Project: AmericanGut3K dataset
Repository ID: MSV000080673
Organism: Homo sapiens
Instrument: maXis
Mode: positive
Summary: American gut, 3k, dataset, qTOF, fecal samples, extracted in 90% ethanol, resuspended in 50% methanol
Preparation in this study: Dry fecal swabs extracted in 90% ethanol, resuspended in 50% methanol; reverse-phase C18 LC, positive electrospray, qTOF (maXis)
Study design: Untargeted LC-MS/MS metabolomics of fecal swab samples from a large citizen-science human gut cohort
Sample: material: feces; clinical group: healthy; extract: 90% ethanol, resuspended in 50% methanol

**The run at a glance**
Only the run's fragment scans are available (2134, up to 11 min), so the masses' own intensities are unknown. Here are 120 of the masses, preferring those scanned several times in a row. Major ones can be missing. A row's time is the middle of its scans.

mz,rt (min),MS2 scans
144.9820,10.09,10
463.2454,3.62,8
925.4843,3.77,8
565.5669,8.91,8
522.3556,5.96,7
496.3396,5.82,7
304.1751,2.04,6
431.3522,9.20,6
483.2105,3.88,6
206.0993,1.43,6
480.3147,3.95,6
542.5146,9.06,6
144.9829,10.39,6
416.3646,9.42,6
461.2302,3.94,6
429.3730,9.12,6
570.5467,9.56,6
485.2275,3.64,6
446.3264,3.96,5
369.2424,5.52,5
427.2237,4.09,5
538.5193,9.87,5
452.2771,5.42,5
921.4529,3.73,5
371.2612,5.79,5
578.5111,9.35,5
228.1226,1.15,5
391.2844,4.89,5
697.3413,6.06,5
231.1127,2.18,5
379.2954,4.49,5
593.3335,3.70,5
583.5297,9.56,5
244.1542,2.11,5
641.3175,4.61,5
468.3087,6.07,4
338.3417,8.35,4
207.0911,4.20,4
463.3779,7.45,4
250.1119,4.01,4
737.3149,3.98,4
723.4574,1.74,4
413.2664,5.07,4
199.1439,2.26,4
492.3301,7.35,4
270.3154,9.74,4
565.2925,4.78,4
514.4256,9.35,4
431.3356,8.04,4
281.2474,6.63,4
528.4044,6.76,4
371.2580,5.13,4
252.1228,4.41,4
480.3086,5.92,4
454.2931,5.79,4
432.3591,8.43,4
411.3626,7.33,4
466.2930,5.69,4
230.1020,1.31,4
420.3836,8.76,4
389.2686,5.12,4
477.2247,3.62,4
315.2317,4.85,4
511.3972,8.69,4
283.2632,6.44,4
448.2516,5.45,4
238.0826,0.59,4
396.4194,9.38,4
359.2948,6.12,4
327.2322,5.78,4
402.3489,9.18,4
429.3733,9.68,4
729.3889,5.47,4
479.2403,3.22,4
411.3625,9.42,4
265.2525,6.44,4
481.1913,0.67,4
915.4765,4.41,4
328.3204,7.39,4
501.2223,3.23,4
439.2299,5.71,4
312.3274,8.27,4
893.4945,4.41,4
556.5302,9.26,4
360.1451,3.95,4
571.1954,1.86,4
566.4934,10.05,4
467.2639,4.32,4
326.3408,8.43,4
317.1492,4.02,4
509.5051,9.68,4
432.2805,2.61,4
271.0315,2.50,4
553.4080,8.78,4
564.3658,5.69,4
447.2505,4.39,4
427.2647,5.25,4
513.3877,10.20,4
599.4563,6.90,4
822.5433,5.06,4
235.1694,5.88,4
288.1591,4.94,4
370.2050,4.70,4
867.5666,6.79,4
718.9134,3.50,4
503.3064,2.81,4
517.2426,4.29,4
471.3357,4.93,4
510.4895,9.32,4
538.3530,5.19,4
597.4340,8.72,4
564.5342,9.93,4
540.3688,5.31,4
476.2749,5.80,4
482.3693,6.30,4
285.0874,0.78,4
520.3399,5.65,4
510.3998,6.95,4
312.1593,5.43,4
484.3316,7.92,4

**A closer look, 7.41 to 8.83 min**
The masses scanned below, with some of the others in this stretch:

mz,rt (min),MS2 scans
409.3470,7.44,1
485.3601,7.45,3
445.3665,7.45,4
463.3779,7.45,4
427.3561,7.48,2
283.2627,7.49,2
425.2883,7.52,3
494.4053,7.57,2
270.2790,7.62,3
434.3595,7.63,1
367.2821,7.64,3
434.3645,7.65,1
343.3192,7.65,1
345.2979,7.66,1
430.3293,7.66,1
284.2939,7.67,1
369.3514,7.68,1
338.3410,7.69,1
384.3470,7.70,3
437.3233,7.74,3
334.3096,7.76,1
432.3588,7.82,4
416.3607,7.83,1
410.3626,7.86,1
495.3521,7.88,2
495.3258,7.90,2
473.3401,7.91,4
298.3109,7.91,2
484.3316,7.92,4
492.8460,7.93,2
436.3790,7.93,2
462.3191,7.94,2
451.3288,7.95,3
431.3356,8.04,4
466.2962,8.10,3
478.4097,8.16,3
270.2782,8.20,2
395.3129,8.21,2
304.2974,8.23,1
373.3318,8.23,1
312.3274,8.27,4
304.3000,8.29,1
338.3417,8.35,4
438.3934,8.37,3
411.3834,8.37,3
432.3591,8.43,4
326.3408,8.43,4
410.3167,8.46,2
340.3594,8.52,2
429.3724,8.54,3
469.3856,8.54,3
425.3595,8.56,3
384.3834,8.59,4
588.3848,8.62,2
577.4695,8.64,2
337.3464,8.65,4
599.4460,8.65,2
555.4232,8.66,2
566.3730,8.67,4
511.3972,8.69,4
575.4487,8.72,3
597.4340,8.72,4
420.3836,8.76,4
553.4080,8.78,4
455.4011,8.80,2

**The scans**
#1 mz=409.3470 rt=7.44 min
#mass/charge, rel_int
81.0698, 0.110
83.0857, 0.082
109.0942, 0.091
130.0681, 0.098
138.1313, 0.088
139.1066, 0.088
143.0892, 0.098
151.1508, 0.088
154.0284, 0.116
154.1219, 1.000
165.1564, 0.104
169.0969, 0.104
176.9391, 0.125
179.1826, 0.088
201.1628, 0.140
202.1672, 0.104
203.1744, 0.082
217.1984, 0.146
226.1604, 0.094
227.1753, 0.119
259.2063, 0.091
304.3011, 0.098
Fragments with one fitting formula: 169.0969 C8H13N2O2+, 83.0857 C6H11+, 81.0698 C6H9+.

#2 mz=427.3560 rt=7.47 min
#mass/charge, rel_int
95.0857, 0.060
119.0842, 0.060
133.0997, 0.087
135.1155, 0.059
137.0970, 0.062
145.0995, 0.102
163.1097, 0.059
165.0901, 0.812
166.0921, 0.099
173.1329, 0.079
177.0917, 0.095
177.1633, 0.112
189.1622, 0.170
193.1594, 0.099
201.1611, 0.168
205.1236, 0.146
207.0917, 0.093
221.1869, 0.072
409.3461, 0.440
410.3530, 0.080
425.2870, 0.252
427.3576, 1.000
The ion is C29H47O2+. Confidence 0.98.
Possible structures for C29H46O2 [M+H]+ (probability): CC(C)=CCCC(C)=CCCC(C)CCCC1(C)CCc2c(C)c(O)c(C)c(C)c2O1, p=6% | Cc1c(C)c2c(c(C)c1O)CCC(C)(CCCC(C)CC=CC(C)C=CCC(C)C)O2, p=4% | something else, p=90%
Assigned peaks: 95.0857: C7H11+ | 135.1155: C10H15+ | 165.0901: C10H13O2+ | 173.1329: C13H17+ | 177.1633: C13H21+ | 409.3461: C29H45O+ loss of H2O | 427.3576: precursor

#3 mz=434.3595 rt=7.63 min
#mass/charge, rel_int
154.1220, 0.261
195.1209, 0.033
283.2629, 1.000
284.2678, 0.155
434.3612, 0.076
Tentative composition C25H49NNaO3+. This ion alone may not settle the call. Confidence 0.70.
Assigned peaks: 154.1220: C9H16NO+ | 283.2629: C18H35O2+ loss of C7H14NNaO | 434.3612: precursor

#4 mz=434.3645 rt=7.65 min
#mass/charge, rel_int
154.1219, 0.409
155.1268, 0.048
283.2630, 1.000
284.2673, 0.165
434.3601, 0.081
The ion is C27H48NO3+. Confidence 1.00.
Assigned peaks: 154.1219: C9H16NO+ | 283.2630: C18H35O2+ loss of C9H13NO | 434.3601: precursor

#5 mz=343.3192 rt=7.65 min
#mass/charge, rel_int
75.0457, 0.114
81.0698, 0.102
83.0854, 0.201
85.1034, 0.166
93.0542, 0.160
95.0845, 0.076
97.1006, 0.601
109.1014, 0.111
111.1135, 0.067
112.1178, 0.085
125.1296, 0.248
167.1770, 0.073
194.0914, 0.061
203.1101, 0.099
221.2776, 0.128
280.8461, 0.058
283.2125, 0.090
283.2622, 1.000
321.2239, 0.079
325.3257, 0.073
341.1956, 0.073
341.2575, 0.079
Tentatively the lipid MG O-18:1 (C21H42O3, [M+H]+). Confidence 0.53.
Assigned peaks: 81.0698: C6H9+ | 83.0854: C6H11+ | 93.0542: C3H9O3+ | 95.0845: C7H11+ | 97.1006: C7H13+ | 109.1014: C8H13+ | 283.2622: C18H35O2+ loss of C3H8O

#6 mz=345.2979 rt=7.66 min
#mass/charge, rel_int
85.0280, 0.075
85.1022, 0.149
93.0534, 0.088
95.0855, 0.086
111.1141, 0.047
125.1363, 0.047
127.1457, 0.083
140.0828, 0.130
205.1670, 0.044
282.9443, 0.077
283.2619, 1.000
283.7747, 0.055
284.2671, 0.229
Tentatively 2-(2-hydroxyethoxy)ethyl hexadecanoate, CCCCCCCCCCCCCCCC(=O)OCCOCCO or a related isomer (C20H40O4, [M+H]+). Confidence 0.60. Class: Fatty Acyls. This scan alone may not settle the call.
Assigned peaks: 85.0280: C4H5O2+ | 95.0855: C7H11+ | 283.2619: C18H35O2+ loss of C2H6O2

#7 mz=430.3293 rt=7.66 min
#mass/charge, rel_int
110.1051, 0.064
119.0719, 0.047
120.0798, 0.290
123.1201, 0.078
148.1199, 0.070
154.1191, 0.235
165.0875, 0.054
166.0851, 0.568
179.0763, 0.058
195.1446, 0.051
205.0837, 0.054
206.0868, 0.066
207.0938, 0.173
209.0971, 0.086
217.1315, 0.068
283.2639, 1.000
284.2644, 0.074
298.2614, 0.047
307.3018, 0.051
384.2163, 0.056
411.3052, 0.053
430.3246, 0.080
The ion is C27H44NO3+. This scan alone may not settle the call. Confidence 0.94.
Assigned peaks: 120.0798: C8H10N+ | 166.0851: C9H12NO2+ | 283.2639: C18H35O2+ loss of C9H9NO

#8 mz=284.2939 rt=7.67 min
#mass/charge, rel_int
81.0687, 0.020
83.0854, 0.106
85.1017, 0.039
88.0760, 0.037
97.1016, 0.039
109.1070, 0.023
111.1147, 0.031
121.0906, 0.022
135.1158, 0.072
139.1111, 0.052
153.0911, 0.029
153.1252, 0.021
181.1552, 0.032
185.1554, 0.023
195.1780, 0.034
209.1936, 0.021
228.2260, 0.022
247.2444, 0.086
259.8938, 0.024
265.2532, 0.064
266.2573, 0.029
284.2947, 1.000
Tentative composition C18H38NO+.

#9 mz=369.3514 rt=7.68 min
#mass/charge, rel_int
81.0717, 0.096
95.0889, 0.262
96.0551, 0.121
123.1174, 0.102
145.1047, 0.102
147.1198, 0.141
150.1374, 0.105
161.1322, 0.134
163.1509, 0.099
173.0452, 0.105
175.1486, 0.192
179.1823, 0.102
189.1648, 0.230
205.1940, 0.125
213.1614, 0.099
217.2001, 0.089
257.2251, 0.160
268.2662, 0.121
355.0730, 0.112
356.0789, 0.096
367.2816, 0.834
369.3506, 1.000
Tentative composition C27H45+. This scan alone may not settle the call.

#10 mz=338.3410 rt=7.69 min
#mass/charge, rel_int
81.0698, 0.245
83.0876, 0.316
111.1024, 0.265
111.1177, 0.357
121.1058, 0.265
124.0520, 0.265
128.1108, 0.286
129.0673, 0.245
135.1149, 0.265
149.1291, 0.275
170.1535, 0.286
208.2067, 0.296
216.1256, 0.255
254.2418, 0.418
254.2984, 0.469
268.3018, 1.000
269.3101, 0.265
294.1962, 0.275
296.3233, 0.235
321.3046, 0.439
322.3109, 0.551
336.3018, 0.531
Tentative composition C22H44NO+.

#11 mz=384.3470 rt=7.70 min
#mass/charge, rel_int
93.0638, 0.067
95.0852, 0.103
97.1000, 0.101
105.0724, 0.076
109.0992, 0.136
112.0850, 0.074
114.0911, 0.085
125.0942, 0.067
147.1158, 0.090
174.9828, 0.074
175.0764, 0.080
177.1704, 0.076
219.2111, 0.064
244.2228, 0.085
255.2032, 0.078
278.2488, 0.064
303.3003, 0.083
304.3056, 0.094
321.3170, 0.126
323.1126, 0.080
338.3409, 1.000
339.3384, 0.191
Ion C23H46NO3+, likely [M+H]+ of C23H45NO3; structure open. Confidence 0.73.
Assigned peaks: 95.0852: C7H11+ | 97.1000: C7H13+ | 114.0911: C6H12NO+ | 147.1158: C11H15+ | 338.3409: C22H44NO+ loss of CH2O2

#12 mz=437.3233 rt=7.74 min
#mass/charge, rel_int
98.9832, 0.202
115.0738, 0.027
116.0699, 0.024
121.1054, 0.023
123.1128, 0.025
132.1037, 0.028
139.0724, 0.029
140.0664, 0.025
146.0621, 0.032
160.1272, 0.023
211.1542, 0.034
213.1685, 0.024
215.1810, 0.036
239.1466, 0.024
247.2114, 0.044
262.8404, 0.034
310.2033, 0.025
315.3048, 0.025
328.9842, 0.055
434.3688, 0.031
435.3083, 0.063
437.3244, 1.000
The ion is C24H46NaO5+. This ion alone may not settle the call.

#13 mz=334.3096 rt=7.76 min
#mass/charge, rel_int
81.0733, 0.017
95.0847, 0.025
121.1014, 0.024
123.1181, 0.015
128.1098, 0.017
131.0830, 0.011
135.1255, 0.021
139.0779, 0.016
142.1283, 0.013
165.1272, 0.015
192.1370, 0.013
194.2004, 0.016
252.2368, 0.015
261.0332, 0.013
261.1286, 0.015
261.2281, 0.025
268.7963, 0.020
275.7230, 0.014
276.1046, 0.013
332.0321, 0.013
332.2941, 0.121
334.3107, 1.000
The ion is C22H40NO+.

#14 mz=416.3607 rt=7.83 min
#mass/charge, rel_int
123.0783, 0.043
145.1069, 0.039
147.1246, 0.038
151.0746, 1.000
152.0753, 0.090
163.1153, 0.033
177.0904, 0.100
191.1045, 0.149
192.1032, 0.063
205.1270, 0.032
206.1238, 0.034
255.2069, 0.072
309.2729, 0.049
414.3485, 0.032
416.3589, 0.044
Tentative composition C28H47O2+. What was isolated is the M+1 isotope of that ion. Confidence 0.61.

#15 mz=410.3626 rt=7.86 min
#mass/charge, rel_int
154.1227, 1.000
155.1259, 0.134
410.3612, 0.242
Ion C25H48NO3+, likely [M+H]+ of C25H47NO3; structure open. Confidence 1.00. Class: Carboxylic acids and derivatives.
Possible structures for C25H47NO3 [M+H]+ (probability): CCCCCCCCCCCCCCCC(=O)NCC1(CC(=O)O)CCCCC1 (in silico), p=23% | something else, p=77%
Assigned peaks: 154.1227: C9H16NO+ | 410.3612: precursor

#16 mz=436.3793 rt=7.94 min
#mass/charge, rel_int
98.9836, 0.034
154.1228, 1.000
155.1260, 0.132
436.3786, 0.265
Ion C27H50NO3+, likely [M+H]+ of C27H49NO3; structure open. Confidence 0.98.
Assigned peaks: 154.1228: C9H16NO+ | 436.3786: precursor

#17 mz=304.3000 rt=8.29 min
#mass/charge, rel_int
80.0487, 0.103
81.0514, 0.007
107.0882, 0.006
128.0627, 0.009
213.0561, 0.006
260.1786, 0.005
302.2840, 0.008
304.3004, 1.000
The ion is C21H38N+. Confidence 1.00. Class: Pyridines and derivatives.
Assigned peaks: 80.0487: C5H6N+ | 304.3004: precursor

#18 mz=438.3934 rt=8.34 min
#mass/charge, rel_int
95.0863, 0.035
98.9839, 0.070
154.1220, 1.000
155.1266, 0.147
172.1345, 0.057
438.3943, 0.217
Ranked ion formulas (unconfirmed): C27H52NO3+, score 0.34.

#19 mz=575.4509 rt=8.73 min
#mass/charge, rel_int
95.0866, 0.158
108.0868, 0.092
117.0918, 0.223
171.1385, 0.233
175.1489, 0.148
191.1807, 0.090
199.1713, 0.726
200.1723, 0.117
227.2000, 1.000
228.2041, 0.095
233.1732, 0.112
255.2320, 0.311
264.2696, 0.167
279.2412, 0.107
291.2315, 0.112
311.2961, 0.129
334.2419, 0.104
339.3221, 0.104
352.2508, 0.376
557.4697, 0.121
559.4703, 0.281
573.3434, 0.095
Tentative composition C32H63O8+.

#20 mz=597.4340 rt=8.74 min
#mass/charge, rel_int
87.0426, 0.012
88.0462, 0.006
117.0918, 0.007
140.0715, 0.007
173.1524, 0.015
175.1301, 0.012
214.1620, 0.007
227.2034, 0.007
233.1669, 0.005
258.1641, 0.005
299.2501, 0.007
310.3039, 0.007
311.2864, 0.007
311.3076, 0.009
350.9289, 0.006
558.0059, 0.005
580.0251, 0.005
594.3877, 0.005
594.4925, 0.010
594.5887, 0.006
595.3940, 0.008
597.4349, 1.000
The ion is C32H62NaO8+. This ion alone may not settle the call.

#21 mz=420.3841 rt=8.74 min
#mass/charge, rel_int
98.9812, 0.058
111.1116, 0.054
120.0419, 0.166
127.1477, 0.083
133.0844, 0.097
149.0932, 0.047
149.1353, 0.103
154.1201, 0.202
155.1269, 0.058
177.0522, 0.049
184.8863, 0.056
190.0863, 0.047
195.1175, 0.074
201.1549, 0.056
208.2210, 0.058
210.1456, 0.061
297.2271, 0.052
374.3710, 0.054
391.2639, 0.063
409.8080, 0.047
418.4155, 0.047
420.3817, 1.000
Tentative composition C27H50NO2+. This scan alone may not settle the call.

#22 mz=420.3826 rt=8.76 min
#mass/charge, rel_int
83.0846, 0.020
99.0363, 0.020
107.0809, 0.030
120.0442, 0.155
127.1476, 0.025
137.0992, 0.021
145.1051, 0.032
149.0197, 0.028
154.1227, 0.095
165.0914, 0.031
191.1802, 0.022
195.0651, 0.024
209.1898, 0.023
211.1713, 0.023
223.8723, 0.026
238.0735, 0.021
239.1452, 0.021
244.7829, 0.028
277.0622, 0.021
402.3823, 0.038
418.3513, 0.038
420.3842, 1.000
Tentative composition C27H50NO2+.

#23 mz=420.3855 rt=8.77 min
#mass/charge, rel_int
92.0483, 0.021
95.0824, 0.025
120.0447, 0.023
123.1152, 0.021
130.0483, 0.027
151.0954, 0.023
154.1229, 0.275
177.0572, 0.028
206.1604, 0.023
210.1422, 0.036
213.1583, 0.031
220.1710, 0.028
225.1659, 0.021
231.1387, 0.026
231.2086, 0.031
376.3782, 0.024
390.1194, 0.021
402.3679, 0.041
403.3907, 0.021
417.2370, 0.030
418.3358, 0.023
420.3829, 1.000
The ion is C27H50NO2+. This scan alone may not settle the call. Confidence 0.90.
Assigned peaks: 92.0483: C6H6N+ | 120.0447: C7H6NO+ | 154.1229: C9H16NO+ | 420.3829: precursor

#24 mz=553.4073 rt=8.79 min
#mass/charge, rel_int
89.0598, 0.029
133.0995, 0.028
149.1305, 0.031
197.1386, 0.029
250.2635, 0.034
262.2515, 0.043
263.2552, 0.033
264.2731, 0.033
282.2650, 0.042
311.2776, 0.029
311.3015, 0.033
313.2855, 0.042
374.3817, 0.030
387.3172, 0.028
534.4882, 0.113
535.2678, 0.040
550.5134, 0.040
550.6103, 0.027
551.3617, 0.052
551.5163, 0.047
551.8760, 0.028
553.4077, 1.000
The ion is C30H58NaO7+. This ion alone may not settle the call.

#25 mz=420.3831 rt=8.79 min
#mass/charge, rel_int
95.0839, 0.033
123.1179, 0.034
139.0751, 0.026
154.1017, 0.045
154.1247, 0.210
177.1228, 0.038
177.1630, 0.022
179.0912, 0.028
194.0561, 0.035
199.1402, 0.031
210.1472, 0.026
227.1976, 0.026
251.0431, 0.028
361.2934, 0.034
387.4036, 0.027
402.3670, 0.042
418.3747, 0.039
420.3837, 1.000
Tentative composition C27H50NO2+.

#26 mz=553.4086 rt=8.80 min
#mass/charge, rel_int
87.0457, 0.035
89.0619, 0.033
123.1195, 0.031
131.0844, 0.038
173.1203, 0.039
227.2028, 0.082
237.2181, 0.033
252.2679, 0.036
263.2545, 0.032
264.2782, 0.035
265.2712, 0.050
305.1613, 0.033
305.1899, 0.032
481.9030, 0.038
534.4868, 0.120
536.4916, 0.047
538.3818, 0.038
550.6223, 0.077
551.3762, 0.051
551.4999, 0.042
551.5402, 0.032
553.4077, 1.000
Tentative composition C30H58NaO7+. This ion alone may not settle the call.

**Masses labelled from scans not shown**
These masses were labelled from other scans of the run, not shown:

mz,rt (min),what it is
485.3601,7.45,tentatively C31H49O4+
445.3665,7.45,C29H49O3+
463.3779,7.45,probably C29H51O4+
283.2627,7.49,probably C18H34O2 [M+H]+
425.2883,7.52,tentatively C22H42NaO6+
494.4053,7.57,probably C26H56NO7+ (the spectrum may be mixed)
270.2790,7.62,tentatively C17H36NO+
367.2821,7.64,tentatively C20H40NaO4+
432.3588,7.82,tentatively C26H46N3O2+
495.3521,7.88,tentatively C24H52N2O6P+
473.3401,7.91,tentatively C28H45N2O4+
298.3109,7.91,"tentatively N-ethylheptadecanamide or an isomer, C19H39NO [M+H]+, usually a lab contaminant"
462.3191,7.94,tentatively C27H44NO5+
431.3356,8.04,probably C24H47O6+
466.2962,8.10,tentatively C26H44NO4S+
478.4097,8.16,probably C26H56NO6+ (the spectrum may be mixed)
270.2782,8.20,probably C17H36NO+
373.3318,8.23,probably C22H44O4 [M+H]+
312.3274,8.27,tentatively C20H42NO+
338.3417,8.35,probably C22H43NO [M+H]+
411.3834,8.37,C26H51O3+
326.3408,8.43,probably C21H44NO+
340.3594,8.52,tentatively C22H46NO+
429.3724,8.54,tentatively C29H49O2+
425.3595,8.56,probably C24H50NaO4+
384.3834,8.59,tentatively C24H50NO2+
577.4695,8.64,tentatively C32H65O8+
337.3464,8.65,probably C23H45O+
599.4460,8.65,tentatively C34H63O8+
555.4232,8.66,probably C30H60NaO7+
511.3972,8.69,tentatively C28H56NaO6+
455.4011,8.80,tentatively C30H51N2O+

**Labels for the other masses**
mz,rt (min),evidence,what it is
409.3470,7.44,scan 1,unlabelled
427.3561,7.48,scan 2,C29H47O2+
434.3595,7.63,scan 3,tentatively C25H49NNaO3+
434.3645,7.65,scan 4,C27H48NO3+
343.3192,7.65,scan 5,"tentatively MG O-18:1, C21H42O3 [M+H]+"
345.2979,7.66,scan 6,"tentatively 2-(2-hydroxyethoxy)ethyl hexadecanoate or an isomer, C20H40O4 [M+H]+, usually a lab contaminant"
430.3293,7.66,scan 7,probably C27H44NO3+
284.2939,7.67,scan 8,tentatively C18H38NO+
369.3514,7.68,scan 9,tentatively C27H45+
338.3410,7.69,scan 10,tentatively C22H44NO+
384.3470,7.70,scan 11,probably C23H45NO3 [M+H]+
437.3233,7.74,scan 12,probably C24H46NaO5+
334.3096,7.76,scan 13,probably C22H40NO+
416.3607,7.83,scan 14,perhaps an isotope peak of C28H47O2+
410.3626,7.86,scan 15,probably C25H47NO3 [M+H]+
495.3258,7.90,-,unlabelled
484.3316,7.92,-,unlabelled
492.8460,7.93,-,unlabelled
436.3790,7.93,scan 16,probably C27H49NO3 [M+H]+
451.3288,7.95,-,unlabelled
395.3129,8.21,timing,probably [M+Na]+ of the molecule that gives 373.3318 (C22H44O4)
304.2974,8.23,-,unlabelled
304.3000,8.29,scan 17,C21H38N+
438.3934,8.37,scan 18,unlabelled
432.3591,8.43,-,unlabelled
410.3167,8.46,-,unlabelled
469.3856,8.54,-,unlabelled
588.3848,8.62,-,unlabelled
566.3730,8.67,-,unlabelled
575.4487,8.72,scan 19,tentatively C32H63O8+
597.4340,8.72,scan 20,probably C32H62NaO8+
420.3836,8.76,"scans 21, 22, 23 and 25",tentatively C27H50NO2+
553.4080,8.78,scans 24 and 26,probably C30H58NaO7+

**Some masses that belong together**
- At 8.23 min, 2 masses probably come from one molecule, C22H44O4: 373.3318 [M+H]+ and 395.3129 [M+Na]+.